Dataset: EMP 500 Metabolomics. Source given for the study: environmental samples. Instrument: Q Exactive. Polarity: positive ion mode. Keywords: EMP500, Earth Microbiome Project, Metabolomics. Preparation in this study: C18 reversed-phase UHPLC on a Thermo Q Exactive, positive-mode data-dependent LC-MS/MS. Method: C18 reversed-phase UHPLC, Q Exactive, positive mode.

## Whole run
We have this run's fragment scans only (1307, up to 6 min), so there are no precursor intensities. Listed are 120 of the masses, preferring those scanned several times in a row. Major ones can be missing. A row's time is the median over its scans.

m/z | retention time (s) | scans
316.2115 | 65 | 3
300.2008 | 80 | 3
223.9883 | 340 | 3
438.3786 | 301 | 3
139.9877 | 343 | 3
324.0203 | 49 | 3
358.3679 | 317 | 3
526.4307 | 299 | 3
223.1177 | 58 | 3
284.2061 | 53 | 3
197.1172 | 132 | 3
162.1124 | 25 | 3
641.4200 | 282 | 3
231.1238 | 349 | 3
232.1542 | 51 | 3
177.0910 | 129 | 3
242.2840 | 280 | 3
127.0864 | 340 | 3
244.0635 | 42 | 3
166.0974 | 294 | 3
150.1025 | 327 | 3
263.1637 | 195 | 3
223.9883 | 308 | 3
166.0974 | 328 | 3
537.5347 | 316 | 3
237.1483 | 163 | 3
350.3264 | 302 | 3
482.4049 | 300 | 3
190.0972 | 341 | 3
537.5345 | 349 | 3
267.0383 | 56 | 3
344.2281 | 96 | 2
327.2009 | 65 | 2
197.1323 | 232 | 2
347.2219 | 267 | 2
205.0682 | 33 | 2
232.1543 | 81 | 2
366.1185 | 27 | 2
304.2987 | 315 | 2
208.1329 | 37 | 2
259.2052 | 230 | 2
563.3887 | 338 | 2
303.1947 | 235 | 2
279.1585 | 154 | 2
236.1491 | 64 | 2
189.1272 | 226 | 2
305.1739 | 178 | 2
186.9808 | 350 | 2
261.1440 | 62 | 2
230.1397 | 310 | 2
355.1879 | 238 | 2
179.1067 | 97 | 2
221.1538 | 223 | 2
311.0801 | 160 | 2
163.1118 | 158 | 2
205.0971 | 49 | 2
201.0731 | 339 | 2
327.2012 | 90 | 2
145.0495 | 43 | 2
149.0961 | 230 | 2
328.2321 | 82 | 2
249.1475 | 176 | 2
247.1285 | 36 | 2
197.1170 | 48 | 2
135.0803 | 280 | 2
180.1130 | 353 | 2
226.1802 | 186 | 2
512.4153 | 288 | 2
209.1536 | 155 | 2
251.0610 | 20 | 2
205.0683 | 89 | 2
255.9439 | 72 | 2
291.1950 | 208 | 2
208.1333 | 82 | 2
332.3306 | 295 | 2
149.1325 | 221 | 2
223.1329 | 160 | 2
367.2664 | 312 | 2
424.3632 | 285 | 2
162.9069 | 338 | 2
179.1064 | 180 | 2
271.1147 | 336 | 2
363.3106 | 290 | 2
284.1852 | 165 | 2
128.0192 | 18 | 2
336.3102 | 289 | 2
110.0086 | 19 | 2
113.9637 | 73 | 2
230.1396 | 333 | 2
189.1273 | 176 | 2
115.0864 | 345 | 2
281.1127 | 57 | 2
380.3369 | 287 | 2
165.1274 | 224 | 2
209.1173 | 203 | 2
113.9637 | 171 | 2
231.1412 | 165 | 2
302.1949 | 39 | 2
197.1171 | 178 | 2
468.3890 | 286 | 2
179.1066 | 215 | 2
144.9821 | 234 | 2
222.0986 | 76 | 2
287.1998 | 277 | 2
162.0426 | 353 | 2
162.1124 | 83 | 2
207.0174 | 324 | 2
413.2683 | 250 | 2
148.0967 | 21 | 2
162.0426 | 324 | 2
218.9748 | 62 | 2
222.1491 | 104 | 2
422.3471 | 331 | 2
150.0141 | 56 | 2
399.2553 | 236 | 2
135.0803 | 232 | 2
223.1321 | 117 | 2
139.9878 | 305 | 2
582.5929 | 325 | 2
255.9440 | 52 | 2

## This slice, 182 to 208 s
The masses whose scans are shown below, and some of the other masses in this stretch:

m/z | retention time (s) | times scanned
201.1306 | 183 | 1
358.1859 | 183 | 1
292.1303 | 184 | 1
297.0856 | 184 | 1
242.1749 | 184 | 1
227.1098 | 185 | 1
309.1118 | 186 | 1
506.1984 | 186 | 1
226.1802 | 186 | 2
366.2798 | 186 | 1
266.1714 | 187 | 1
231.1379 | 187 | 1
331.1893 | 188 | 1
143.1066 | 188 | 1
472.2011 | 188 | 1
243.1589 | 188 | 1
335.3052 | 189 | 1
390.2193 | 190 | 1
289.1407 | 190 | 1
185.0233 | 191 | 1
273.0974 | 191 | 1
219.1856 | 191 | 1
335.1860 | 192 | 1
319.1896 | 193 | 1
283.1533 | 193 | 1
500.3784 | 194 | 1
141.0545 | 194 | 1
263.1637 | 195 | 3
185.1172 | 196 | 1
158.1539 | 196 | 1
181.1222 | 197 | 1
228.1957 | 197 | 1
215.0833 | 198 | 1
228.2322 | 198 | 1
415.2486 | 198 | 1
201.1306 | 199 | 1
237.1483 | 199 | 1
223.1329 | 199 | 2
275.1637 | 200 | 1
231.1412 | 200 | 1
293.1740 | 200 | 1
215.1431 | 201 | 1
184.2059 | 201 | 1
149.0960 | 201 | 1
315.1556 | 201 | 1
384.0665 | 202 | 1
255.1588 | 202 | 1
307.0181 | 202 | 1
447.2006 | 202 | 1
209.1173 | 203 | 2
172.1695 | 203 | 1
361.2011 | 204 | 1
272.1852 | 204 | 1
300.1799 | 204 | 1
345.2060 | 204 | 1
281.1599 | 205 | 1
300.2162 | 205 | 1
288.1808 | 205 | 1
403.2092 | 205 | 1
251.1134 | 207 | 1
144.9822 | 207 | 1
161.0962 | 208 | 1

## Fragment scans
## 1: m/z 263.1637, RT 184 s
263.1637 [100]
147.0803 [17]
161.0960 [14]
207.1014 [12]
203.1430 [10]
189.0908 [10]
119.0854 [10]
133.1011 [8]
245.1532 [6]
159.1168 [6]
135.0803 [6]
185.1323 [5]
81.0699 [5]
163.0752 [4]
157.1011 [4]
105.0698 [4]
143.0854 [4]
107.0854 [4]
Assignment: The ion is C16H23O3+. Confidence 1.00.
Peak formulas, by exact mass:
81.0699 = C6H9+ loss of C10H14O3
105.0698 = C8H9+ loss of C8H14O3
107.0854 = C8H11+ loss of C8H12O3
119.0854 = C9H11+ loss of C7H12O3
133.1011 = C10H13+ loss of C6H10O3
135.0803 = C9H11O+ loss of C7H12O2
143.0854 = C11H11+ loss of C5H12O3
147.0803 = C10H11O+ loss of C6H12O2
157.1011 = C12H13+ loss of C4H10O3
159.1168 = C12H15+ loss of C4H8O3
161.0960 = C11H13O+ loss of C5H10O2
163.0752 = C10H11O2+ loss of C6H12O
185.1323 = C14H17+ loss of C2H6O3
189.0908 = C12H13O2+ loss of C4H10O
203.1430 = C14H19O+ loss of C2H4O2
207.1014 = C12H15O3+ loss of C4H8
245.1532 = C16H21O2+ loss of H2O
263.1637 = precursor

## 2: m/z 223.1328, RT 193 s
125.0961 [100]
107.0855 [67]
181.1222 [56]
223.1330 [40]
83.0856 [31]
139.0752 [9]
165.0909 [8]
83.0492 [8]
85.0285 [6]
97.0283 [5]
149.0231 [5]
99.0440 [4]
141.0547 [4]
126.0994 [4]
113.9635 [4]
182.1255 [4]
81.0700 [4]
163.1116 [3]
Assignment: The ion is C13H19O3+. Confidence 0.99.
Peak formulas, by exact mass:
83.0492 = C5H7O+ loss of C8H12O2
83.0856 = C6H11+ loss of C7H8O3
85.0285 = C4H5O2+ loss of C9H14O
97.0283 = C5H5O2+ loss of C8H14O
99.0440 = C5H7O2+ loss of C8H12O
107.0855 = C8H11+ loss of C5H8O3
125.0961 = C8H13O+ loss of C5H6O2
139.0752 = C8H11O2+ loss of C5H8O
141.0547 = C7H9O3+ loss of C6H10
165.0909 = C10H13O2+ loss of C3H6O
181.1222 = C11H17O2+ loss of C2H2O
223.1330 = precursor

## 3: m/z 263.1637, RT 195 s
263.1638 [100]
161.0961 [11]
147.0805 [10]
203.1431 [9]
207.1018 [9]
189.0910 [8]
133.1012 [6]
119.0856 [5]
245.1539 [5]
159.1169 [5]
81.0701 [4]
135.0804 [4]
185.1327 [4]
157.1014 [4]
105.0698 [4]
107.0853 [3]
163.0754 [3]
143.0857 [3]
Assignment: The ion is C16H23O3+. Confidence 1.00.
Peak formulas, by exact mass:
81.0701 = C6H9+ loss of C10H14O3
105.0698 = C8H9+ loss of C8H14O3
107.0853 = C8H11+ loss of C8H12O3
119.0856 = C9H11+ loss of C7H12O3
133.1012 = C10H13+ loss of C6H10O3
135.0804 = C9H11O+ loss of C7H12O2
143.0857 = C11H11+ loss of C5H12O3
147.0805 = C10H11O+ loss of C6H12O2
157.1014 = C12H13+ loss of C4H10O3
159.1169 = C12H15+ loss of C4H8O3
161.0961 = C11H13O+ loss of C5H10O2
163.0754 = C10H11O2+ loss of C6H12O
185.1327 = C14H17+ loss of C2H6O3
189.0910 = C12H13O2+ loss of C4H10O
203.1431 = C14H19O+ loss of C2H4O2
207.1018 = C12H15O3+ loss of C4H8
245.1539 = C16H21O2+ loss of H2O
263.1638 = precursor

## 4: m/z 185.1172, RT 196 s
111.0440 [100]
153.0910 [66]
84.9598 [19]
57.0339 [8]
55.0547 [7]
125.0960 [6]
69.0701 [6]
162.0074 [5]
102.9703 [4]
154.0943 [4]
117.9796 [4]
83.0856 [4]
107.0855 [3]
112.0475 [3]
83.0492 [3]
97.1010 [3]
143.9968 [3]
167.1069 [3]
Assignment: Likely formula C10H16O3 ([M+H]+, ion C10H17O3+). Confidence 0.95.
Peak formulas, by exact mass:
55.0547 = C4H7+ loss of C6H10O3
57.0339 = C3H5O+ loss of C7H12O2
69.0701 = C5H9+ loss of C5H8O3
111.0440 = C6H7O2+ loss of C4H10O
125.0960 = C8H13O+ loss of C2H4O2
153.0910 = C9H13O2+ loss of CH4O

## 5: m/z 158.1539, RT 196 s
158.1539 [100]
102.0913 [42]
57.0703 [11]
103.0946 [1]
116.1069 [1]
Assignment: Likely formula C9H19NO ([M+H]+, ion C9H20NO+). Confidence 0.98.
Peak formulas, by exact mass:
57.0703 = C4H9+ loss of C5H11NO
102.0913 = C5H12NO+ loss of C4H8
158.1539 = precursor

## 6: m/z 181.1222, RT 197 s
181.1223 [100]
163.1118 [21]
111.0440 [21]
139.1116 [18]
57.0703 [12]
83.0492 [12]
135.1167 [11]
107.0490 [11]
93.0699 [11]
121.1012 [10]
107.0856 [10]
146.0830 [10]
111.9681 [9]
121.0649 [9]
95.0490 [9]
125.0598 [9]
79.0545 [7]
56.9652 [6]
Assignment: The ion is C11H17O2+. Confidence 0.99.
Peak formulas, by exact mass:
57.0703 = C4H9+ loss of C7H8O2
79.0545 = C6H7+ loss of C5H10O2
83.0492 = C5H7O+ loss of C6H10O
93.0699 = C7H9+ loss of C4H8O2
95.0490 = C6H7O+ loss of C5H10O
107.0490 = C7H7O+ loss of C4H10O
107.0856 = C8H11+ loss of C3H6O2
111.0440 = C6H7O2+ loss of C5H10
121.0649 = C8H9O+ loss of C3H8O
121.1012 = C9H13+ loss of C2H4O2
125.0598 = C7H9O2+ loss of C4H8
135.1167 = C10H15+ loss of CH2O2
139.1116 = C9H15O+ loss of C2H2O
163.1118 = C11H15O+ loss of H2O
181.1223 = precursor

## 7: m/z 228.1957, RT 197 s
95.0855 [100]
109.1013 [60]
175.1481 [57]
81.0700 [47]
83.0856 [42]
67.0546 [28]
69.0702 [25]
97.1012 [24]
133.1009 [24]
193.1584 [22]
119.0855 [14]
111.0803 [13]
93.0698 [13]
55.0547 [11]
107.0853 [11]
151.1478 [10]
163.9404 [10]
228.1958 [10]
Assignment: The ion is C13H26NO2+. Confidence 1.00. Class: Fatty Acyls.
Peak formulas, by exact mass:
55.0547 = C4H7+ loss of C9H19NO2
67.0546 = C5H7+ loss of C8H19NO2
69.0702 = C5H9+ loss of C8H17NO2
81.0700 = C6H9+ loss of C7H17NO2
83.0856 = C6H11+ loss of C7H15NO2
93.0698 = C7H9+
95.0855 = C7H11+ loss of C6H15NO2
97.1012 = C7H13+ loss of C6H13NO2
107.0853 = C8H11+
109.1013 = C8H13+ loss of C5H13NO2
111.0803 = C7H11O+ loss of C6H15NO
119.0855 = C9H11+
133.1009 = C10H13+
151.1478 = C11H19+ loss of C2H7NO2
175.1481 = C13H19+ loss of 2 H2O + NH3
193.1584 = C13H21O+ loss of H2O + NH3
228.1958 = precursor

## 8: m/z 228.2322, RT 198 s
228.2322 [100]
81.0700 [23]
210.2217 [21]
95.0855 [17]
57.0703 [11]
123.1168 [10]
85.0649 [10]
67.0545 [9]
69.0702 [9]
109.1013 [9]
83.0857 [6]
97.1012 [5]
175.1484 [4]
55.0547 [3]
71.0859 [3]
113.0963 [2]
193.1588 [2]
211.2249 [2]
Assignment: Likely formula C14H29NO ([M+H]+, ion C14H30NO+). Confidence 0.85.
Peak formulas, by exact mass:
55.0547 = C4H7+ loss of C10H23NO
57.0703 = C4H9+ loss of C10H21NO
67.0545 = C5H7+
69.0702 = C5H9+ loss of C9H21NO
71.0859 = C5H11+ loss of C9H19NO
81.0700 = C6H9+
83.0857 = C6H11+ loss of C8H19NO
85.0649 = C5H9O+ loss of C9H21N
95.0855 = C7H11+
97.1012 = C7H13+ loss of C7H17NO
109.1013 = C8H13+
113.0963 = C7H13O+ loss of C7H17N
123.1168 = C9H15+
210.2217 = C14H28N+ loss of H2O
228.2322 = precursor

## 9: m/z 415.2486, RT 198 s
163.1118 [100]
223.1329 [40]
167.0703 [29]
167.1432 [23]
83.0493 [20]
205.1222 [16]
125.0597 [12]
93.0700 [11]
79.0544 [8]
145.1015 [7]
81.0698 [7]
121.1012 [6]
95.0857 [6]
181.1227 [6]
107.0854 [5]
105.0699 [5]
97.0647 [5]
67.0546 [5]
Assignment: The ion is C25H35O5+. Confidence 0.94.
Peak formulas, by exact mass:
67.0546 = C5H7+
79.0544 = C6H7+
81.0698 = C6H9+
83.0493 = C5H7O+
93.0700 = C7H9+
95.0857 = C7H11+
97.0647 = C6H9O+
105.0699 = C8H9+
107.0854 = C8H11+
121.1012 = C9H13+
125.0597 = C7H9O2+
145.1015 = C11H13+
163.1118 = C11H15O+
167.0703 = C9H11O3+
167.1432 = C11H19O+
181.1227 = C11H17O2+
205.1222 = C13H17O2+
223.1329 = C13H19O3+ loss of C12H16O2

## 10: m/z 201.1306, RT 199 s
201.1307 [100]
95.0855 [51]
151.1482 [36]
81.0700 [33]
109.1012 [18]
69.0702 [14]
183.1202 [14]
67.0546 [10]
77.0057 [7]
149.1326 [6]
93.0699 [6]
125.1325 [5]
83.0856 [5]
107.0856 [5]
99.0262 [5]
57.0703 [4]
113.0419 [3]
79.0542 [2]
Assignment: The ion is C11H21OS+. Confidence 0.99.
Peak formulas, by exact mass:
57.0703 = C4H9+ loss of C7H12OS
67.0546 = C5H7+ loss of C6H14OS
69.0702 = C5H9+ loss of C6H12OS
77.0057 = C2H5OS+ loss of C9H16
79.0542 = C6H7+
81.0700 = C6H9+ loss of C5H12OS
83.0856 = C6H11+ loss of C5H10OS
93.0699 = C7H9+
95.0855 = C7H11+ loss of C4H10OS
99.0262 = C5H7S+ loss of C6H14O
107.0856 = C8H11+
109.1012 = C8H13+ loss of C3H8OS
113.0419 = C6H9S+ loss of C5H12O
125.1325 = C9H17+ loss of C2H4OS
149.1326 = C11H17+
151.1482 = C11H19+ loss of H2OS
183.1202 = C11H19S+ loss of H2O
201.1307 = precursor

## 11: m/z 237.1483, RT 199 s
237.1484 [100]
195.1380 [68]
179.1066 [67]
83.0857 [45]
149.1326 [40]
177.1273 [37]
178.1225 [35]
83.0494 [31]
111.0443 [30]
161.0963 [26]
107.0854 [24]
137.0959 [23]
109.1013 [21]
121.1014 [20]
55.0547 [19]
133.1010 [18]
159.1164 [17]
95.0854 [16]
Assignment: The ion is C14H21O3+. Confidence 1.00.
Peak formulas, by exact mass:
55.0547 = C4H7+ loss of C10H14O3
83.0494 = C5H7O+ loss of C9H14O2
83.0857 = C6H11+ loss of C8H10O3
95.0854 = C7H11+ loss of C7H10O3
107.0854 = C8H11+ loss of C6H10O3
109.1013 = C8H13+ loss of C6H8O3
111.0443 = C6H7O2+ loss of C8H14O
121.1014 = C9H13+ loss of C5H8O3
133.1010 = C10H13+ loss of C4H8O3
137.0959 = C9H13O+ loss of C5H8O2
149.1326 = C11H17+ loss of C3H4O3
159.1164 = C12H15+ loss of C2H6O3
161.0963 = C11H13O+ loss of C3H8O2
177.1273 = C12H17O+ loss of C2H4O2
179.1066 = C11H15O2+ loss of C3H6O
195.1380 = C12H19O2+ loss of C2H2O
237.1484 = precursor

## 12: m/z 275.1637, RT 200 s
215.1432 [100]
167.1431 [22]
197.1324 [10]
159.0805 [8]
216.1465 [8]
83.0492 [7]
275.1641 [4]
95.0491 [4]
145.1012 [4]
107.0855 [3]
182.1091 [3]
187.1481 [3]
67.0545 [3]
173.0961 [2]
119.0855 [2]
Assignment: The ion is C17H23O3+. Confidence 1.00.
Peak formulas, by exact mass:
83.0492 = C5H7O+ loss of C12H16O2
159.0805 = C11H11O+ loss of C6H12O2
167.1431 = C11H19O+ loss of C6H4O2
197.1324 = C15H17+ loss of C2H6O3
215.1432 = C15H19O+ loss of C2H4O2
275.1641 = precursor

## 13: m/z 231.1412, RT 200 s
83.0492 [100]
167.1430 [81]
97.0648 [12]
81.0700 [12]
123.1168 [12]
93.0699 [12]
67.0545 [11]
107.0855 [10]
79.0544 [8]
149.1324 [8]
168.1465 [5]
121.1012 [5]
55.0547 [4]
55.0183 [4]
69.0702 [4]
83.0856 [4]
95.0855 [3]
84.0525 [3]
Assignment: Likely formula C12H22O2S ([M+H]+, ion C12H23O2S+). Confidence 0.96.
Peak formulas, by exact mass:
55.0183 = C3H3O+ loss of C9H20OS
55.0547 = C4H7+ loss of C8H16O2S
67.0545 = C5H7+ loss of C7H16O2S
79.0544 = C6H7+
81.0700 = C6H9+ loss of C6H14O2S
83.0492 = C5H7O+ loss of C7H16OS
93.0699 = C7H9+
97.0648 = C6H9O+ loss of C6H14OS
107.0855 = C8H11+
121.1012 = C9H13+
123.1168 = C9H15+ loss of C3H8O2S
149.1324 = C11H17+
167.1430 = C11H19O+ loss of CH4OS

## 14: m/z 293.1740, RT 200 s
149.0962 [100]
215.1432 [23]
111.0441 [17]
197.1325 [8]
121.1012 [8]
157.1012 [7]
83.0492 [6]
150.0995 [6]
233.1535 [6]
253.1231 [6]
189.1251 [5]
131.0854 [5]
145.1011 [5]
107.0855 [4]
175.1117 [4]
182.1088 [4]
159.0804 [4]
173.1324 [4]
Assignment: The ion is C17H25O4+. Confidence 0.99.
Peak formulas, by exact mass:
83.0492 = C5H7O+
107.0855 = C8H11+ loss of C9H14O4
111.0441 = C6H7O2+ loss of C11H18O2
121.1012 = C9H13+ loss of C8H12O4
131.0854 = C10H11+ loss of C7H14O4
145.1011 = C11H13+ loss of C6H12O4
149.0962 = C10H13O+ loss of C7H12O3
157.1012 = C12H13+ loss of C5H12O4
175.1117 = C12H15O+ loss of C5H10O3
197.1325 = C15H17+
215.1432 = C15H19O+ loss of C2H6O3
233.1535 = C15H21O2+ loss of C2H4O2

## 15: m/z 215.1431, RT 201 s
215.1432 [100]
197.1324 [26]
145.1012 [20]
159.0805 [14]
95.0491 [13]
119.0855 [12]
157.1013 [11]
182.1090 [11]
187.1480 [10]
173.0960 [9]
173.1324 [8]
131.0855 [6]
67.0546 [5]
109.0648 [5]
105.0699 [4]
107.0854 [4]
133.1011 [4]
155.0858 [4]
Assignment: The ion is C15H19O+. Confidence 1.00. Class: Prenol lipids.
Peak formulas, by exact mass:
67.0546 = C5H7+ loss of C10H12O
95.0491 = C6H7O+ loss of C9H12
105.0699 = C8H9+ loss of C7H10O
107.0854 = C8H11+ loss of C7H8O
109.0648 = C7H9O+ loss of C8H10
119.0855 = C9H11+ loss of C6H8O
131.0855 = C10H11+ loss of C5H8O
133.1011 = C10H13+ loss of C5H6O
145.1012 = C11H13+ loss of C4H6O
155.0858 = C12H11+ loss of C3H8O
157.1013 = C12H13+ loss of C3H6O
159.0805 = C11H11O+ loss of C4H8
173.0960 = C12H13O+ loss of C3H6
173.1324 = C13H17+ loss of C2H2O
182.1090 = C14H14+•
187.1480 = C14H19+ loss of CO
197.1324 = C15H17+ loss of H2O
215.1432 = precursor

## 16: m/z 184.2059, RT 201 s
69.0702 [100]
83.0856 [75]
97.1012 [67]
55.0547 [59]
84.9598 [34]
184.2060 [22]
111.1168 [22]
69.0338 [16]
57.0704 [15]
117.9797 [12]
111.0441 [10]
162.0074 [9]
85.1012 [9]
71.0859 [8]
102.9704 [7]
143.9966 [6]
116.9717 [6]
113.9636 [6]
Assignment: The ion is C12H26N+. Confidence 1.00.
Peak formulas, by exact mass:
55.0547 = C4H7+ loss of C8H19N
57.0704 = C4H9+ loss of C8H17N
69.0702 = C5H9+ loss of C7H17N
71.0859 = C5H11+ loss of C7H15N
83.0856 = C6H11+ loss of C6H15N
85.1012 = C6H13+ loss of C6H13N
97.1012 = C7H13+ loss of C5H13N
111.1168 = C8H15+ loss of C4H11N
184.2060 = precursor

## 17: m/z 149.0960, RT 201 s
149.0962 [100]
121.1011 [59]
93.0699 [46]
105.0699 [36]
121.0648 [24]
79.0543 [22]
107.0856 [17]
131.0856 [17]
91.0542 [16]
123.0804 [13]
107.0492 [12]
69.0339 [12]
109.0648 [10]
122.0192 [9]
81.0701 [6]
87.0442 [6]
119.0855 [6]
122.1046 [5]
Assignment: The ion is C10H13O+. Confidence 1.00.
Peak formulas, by exact mass:
69.0339 = C4H5O+ loss of C6H8
79.0543 = C6H7+ loss of C4H6O
81.0701 = C6H9+ loss of C4H4O
91.0542 = C7H7+ loss of C3H6O
93.0699 = C7H9+ loss of C3H4O
105.0699 = C8H9+ loss of C2H4O
107.0492 = C7H7O+ loss of C3H6
107.0856 = C8H11+ loss of C2H2O
109.0648 = C7H9O+ loss of C3H4
119.0855 = C9H11+ loss of CH2O
121.0648 = C8H9O+ loss of C2H4
121.1011 = C9H13+ loss of CO
123.0804 = C8H11O+ loss of C2H2
131.0856 = C10H11+ loss of H2O
149.0962 = precursor

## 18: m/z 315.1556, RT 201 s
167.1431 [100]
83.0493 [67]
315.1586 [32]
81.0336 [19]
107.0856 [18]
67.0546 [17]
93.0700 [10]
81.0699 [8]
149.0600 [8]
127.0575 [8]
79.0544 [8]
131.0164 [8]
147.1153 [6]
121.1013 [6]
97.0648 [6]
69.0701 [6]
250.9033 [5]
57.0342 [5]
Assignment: Ion formula probably C17H24NaO4+. Another ion of the same compound would help confirm this. Confidence 0.61.
Peak formulas, by exact mass:
57.0342 = C3H5O+
67.0546 = C5H7+
69.0701 = C5H9+
79.0544 = C6H7+
81.0336 = C5H5O+
81.0699 = C6H9+
83.0493 = C5H7O+
93.0700 = C7H9+
97.0648 = C6H9O+
107.0856 = C8H11+
121.1013 = C9H13+ loss of C8H11NaO4
149.0600 = C9H9O2+ loss of C8H15NaO2
167.1431 = C11H19O+ loss of C6H5NaO3
315.1586 = precursor

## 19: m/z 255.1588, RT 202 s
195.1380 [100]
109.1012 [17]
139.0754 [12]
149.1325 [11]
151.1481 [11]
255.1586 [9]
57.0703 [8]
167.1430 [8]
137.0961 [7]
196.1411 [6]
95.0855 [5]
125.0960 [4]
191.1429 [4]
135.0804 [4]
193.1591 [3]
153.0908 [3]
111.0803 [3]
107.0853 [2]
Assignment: The ion is C14H23O4+. Confidence 0.99.
Peak formulas, by exact mass:
57.0703 = C4H9+ loss of C10H14O4
95.0855 = C7H11+ loss of C7H12O4
109.1012 = C8H13+ loss of C6H10O4
125.0960 = C8H13O+ loss of C6H10O3
135.0804 = C9H11O+ loss of C5H12O3
137.0961 = C9H13O+ loss of C5H10O3
139.0754 = C8H11O2+ loss of C6H12O2
149.1325 = C11H17+ loss of C3H6O4
151.1481 = C11H19+ loss of C3H4O4
167.1430 = C11H19O+ loss of C3H4O3
191.1429 = C13H19O+ loss of CH2O2 + H2O
195.1380 = C12H19O2+ loss of C2H4O2
255.1586 = precursor

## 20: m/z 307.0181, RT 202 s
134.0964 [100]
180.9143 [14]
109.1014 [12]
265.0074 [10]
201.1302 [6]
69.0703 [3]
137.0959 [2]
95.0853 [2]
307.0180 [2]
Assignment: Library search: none. Formula candidates: C10H13Cl2N4OS+ 0.19.

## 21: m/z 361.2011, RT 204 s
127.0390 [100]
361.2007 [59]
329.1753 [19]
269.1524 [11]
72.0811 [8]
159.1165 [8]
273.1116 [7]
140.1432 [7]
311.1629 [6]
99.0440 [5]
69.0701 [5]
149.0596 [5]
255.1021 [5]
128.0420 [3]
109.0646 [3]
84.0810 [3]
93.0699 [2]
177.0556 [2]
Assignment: The ion is C21H29O5+. Confidence 0.99.
Peak formulas, by exact mass:
69.0701 = C5H9+
99.0440 = C5H7O2+
127.0390 = C6H7O3+
149.0596 = C9H9O2+
159.1165 = C12H15+
269.1524 = C18H21O2+ loss of C3H8O3
273.1116 = C16H17O4+ loss of C5H12O
311.1629 = C20H23O3+
329.1753 = C20H25O4+ loss of CH4O
361.2007 = precursor

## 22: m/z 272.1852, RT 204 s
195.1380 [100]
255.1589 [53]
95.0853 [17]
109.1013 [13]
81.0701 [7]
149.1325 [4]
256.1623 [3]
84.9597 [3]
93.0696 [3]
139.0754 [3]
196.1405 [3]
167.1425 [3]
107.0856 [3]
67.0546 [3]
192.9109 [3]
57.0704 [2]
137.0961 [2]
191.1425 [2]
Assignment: The ion is C14H26NO4+. Confidence 1.00.
Peak formulas, by exact mass:
81.0701 = C6H9+ loss of C8H17NO4
95.0853 = C7H11+ loss of C7H15NO4
109.1013 = C8H13+ loss of C6H13NO4
195.1380 = C12H19O2+ loss of C2H7NO2
255.1589 = C14H23O4+ loss of NH3

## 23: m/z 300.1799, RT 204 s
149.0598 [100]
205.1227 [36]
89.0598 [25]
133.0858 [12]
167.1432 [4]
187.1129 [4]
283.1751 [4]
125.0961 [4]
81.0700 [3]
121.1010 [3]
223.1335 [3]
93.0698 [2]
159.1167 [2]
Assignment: Likely formula C15H22O5 ([M+NH4]+, ion C15H26NO5+). Confidence 0.95.
Peak formulas, by exact mass:
89.0598 = C4H9O2+
133.0858 = C6H13O3+ loss of C9H13NO2
149.0598 = C9H9O2+
167.1432 = C11H19O+ loss of C4H7NO4
205.1227 = C13H17O2+

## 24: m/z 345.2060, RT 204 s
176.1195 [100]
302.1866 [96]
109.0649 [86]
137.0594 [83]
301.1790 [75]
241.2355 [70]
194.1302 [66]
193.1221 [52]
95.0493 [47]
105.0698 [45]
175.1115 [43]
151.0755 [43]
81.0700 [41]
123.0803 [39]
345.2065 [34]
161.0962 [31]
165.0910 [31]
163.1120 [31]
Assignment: Likely formula C21H28O4 ([M+H]+, ion C21H29O4+). Confidence 0.90.
Peak formulas, by exact mass:
81.0700 = C6H9+
95.0493 = C6H7O+
105.0698 = C8H9+
109.0649 = C7H9O+
123.0803 = C8H11O+
137.0594 = C8H9O2+
151.0755 = C9H11O2+ loss of C12H18O2
161.0962 = C11H13O+ loss of C10H16O3
163.1120 = C11H15O+ loss of C10H14O3
165.0910 = C10H13O2+ loss of C11H16O2
175.1115 = C12H15O+ loss of C9H14O3
176.1195 = C12H16O+•
193.1221 = C12H17O2+ loss of C9H12O2
194.1302 = C12H18O2+•
301.1790 = C19H25O3+ loss of C2H4O
302.1866 = C19H26O3+•
345.2065 = precursor
Ranked candidates for C21H28O4 [M+H]+:
21-hydroxypregn-4-ene-3,11,20-trione, CC12CCC(=O)C=C1CCC1C2C(=O)CC2(C)C(C(=O)CO)CCC12 0.40
11-Nor-9-carboxy-.DELTA.9-THC, CCCCCc1cc(O)c2c(c1)OC(C)(C)C1CCC(C(=O)O)=CC21 0.07
21-hydroxy-19-oxopregn-4-ene-3,20-dione, CC12CCC3C(CCC4=CC(=O)CCC43C=O)C1CCC2C(=O)CO 0.07
something else 0.46

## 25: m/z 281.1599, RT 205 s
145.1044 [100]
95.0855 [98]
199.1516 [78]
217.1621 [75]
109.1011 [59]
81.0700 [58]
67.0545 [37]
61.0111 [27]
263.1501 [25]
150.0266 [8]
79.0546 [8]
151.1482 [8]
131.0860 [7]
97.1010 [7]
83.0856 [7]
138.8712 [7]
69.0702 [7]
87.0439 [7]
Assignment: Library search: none. Formula candidates: C13H29O2S2+ 0.18. Neutral losses: H2O to 263.1501. Small ions: 97.1010 C7H13+, 87.0439 C4H7O2+, 83.0856 C6H11+, 81.0700 C6H9+, 79.0546 C6H7+, 69.0702 C5H9+, 67.0545 C5H7+.

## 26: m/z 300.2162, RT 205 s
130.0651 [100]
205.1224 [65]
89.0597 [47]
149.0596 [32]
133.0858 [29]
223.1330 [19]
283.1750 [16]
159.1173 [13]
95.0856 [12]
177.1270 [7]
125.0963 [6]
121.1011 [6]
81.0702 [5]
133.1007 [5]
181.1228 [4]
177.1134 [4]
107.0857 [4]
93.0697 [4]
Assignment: Ion formula probably C16H30NO4+. Confidence 0.81.
Peak formulas, by exact mass:
81.0702 = C6H9+
93.0697 = C7H9+
95.0856 = C7H11+
107.0857 = C8H11+ loss of C8H19NO4
121.1011 = C9H13+ loss of C7H17NO4
125.0963 = C8H13O+ loss of C8H17NO3
130.0651 = C9H8N+
133.1007 = C10H13+
149.0596 = C9H9O2+
159.1173 = C12H15+
181.1228 = C11H17O2+ loss of C5H13NO2
205.1224 = C13H17O2+
223.1330 = C13H19O3+

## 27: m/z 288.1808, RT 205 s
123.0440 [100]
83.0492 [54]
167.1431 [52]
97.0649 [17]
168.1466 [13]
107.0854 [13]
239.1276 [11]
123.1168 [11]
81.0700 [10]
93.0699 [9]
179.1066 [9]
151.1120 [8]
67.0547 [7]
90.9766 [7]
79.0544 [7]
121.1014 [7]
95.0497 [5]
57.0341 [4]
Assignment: Likely formula C14H22O5 ([M+NH4]+, ion C14H26NO5+). Confidence 0.97.
Peak formulas, by exact mass:
57.0341 = C3H5O+
67.0547 = C5H7+
79.0544 = C6H7+
81.0700 = C6H9+
83.0492 = C5H7O+
93.0699 = C7H9+ loss of C7H17NO5
95.0497 = C6H7O+ loss of C8H19NO4
97.0649 = C6H9O+ loss of C8H17NO4
107.0854 = C8H11+ loss of C6H15NO5
121.1014 = C9H13+ loss of C5H13NO5
123.0440 = C7H7O2+
123.1168 = C9H15+ loss of C5H11NO5
151.1120 = C10H15O+ loss of C4H11NO4
167.1431 = C11H19O+ loss of C3H7NO4
179.1066 = C11H15O2+
239.1276 = C13H19O4+

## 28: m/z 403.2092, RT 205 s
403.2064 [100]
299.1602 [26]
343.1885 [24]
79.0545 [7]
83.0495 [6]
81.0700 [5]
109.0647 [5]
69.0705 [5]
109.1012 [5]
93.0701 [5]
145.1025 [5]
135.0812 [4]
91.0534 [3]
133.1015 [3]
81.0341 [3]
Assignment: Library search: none. Formula candidates: C21H30F3O4+ 0.26. Neutral losses: C2H4O2 to 343.1885. Small ions: 135.0812 C9H11O+, 133.1015 C10H13+, 109.1012 C8H13+, 93.0701 C7H9+, 91.0534 C7H7+, 83.0495 C5H7O+, 81.0700 C6H9+, 81.0341 C5H5O+, 79.0545 C6H7+, 69.0705 C5H9+.

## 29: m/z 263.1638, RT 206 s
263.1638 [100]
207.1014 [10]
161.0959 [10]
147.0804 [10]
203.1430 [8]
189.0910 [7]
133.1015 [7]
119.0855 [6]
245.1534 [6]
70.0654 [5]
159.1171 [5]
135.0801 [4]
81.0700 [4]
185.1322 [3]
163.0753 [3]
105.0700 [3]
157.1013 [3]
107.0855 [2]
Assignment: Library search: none. Formula: undetermined. Neutral losses: H2O to 245.1534, C4H8 to 207.1014, C2H4O2 to 203.1430. Small ions: 159.1171 C12H15+, 157.1013 C12H13+, 133.1015 C10H13+, 119.0855 C9H11+, 107.0855 C8H11+, 105.0700 C8H9+, 81.0700 C6H9+, 70.0654 C4H8N+. Commonly read as 70.0654 (proline immonium), though other structures fit.

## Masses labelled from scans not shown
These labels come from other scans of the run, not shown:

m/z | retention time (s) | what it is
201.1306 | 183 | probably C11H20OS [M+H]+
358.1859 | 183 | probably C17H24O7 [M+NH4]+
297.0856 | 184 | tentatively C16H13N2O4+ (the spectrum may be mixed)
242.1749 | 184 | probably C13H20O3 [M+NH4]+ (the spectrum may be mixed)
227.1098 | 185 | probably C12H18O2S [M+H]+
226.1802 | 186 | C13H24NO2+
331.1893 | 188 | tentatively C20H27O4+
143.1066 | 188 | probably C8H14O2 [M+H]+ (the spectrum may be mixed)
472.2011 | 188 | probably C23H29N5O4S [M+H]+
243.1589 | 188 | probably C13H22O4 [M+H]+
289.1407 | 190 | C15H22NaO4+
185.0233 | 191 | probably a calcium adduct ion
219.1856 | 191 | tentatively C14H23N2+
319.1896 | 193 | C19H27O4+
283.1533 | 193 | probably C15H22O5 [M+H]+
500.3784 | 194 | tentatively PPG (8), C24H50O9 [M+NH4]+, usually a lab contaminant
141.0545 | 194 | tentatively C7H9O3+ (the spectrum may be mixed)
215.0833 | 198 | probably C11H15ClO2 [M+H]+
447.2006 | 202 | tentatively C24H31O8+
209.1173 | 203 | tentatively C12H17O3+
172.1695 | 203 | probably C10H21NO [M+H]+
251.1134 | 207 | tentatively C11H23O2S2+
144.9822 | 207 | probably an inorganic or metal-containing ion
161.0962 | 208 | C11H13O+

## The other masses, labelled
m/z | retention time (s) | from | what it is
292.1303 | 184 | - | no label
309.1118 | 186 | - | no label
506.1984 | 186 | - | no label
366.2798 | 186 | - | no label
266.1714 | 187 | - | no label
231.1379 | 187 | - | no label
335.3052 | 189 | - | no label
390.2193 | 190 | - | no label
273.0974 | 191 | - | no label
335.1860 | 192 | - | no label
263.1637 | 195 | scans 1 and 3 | C16H23O3+
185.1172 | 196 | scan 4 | probably C10H16O3 [M+H]+
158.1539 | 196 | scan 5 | probably C9H19NO [M+H]+
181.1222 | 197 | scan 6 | C11H17O2+
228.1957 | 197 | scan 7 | C13H26NO2+
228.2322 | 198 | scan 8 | probably C14H29NO [M+H]+
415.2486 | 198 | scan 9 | C25H35O5+
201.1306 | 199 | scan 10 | C11H21OS+
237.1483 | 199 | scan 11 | C14H21O3+
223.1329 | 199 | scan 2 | C13H19O3+
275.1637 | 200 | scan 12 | C17H23O3+
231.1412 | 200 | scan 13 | probably C12H22O2S [M+H]+
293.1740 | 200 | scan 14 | C17H25O4+
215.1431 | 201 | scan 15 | C15H19O+
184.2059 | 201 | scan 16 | C12H26N+
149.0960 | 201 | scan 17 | C10H13O+
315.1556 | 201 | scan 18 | tentatively C17H24NaO4+
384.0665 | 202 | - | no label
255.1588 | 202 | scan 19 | C14H23O4+
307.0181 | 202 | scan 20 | no label
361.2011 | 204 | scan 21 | C21H29O5+
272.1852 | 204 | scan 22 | C14H26NO4+
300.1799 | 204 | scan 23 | probably C15H22O5 [M+NH4]+
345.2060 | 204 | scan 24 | probably C21H28O4 [M+H]+
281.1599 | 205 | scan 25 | no label
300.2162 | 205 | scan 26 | tentatively C16H30NO4+
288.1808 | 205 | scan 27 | probably C14H22O5 [M+NH4]+
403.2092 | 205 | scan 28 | no label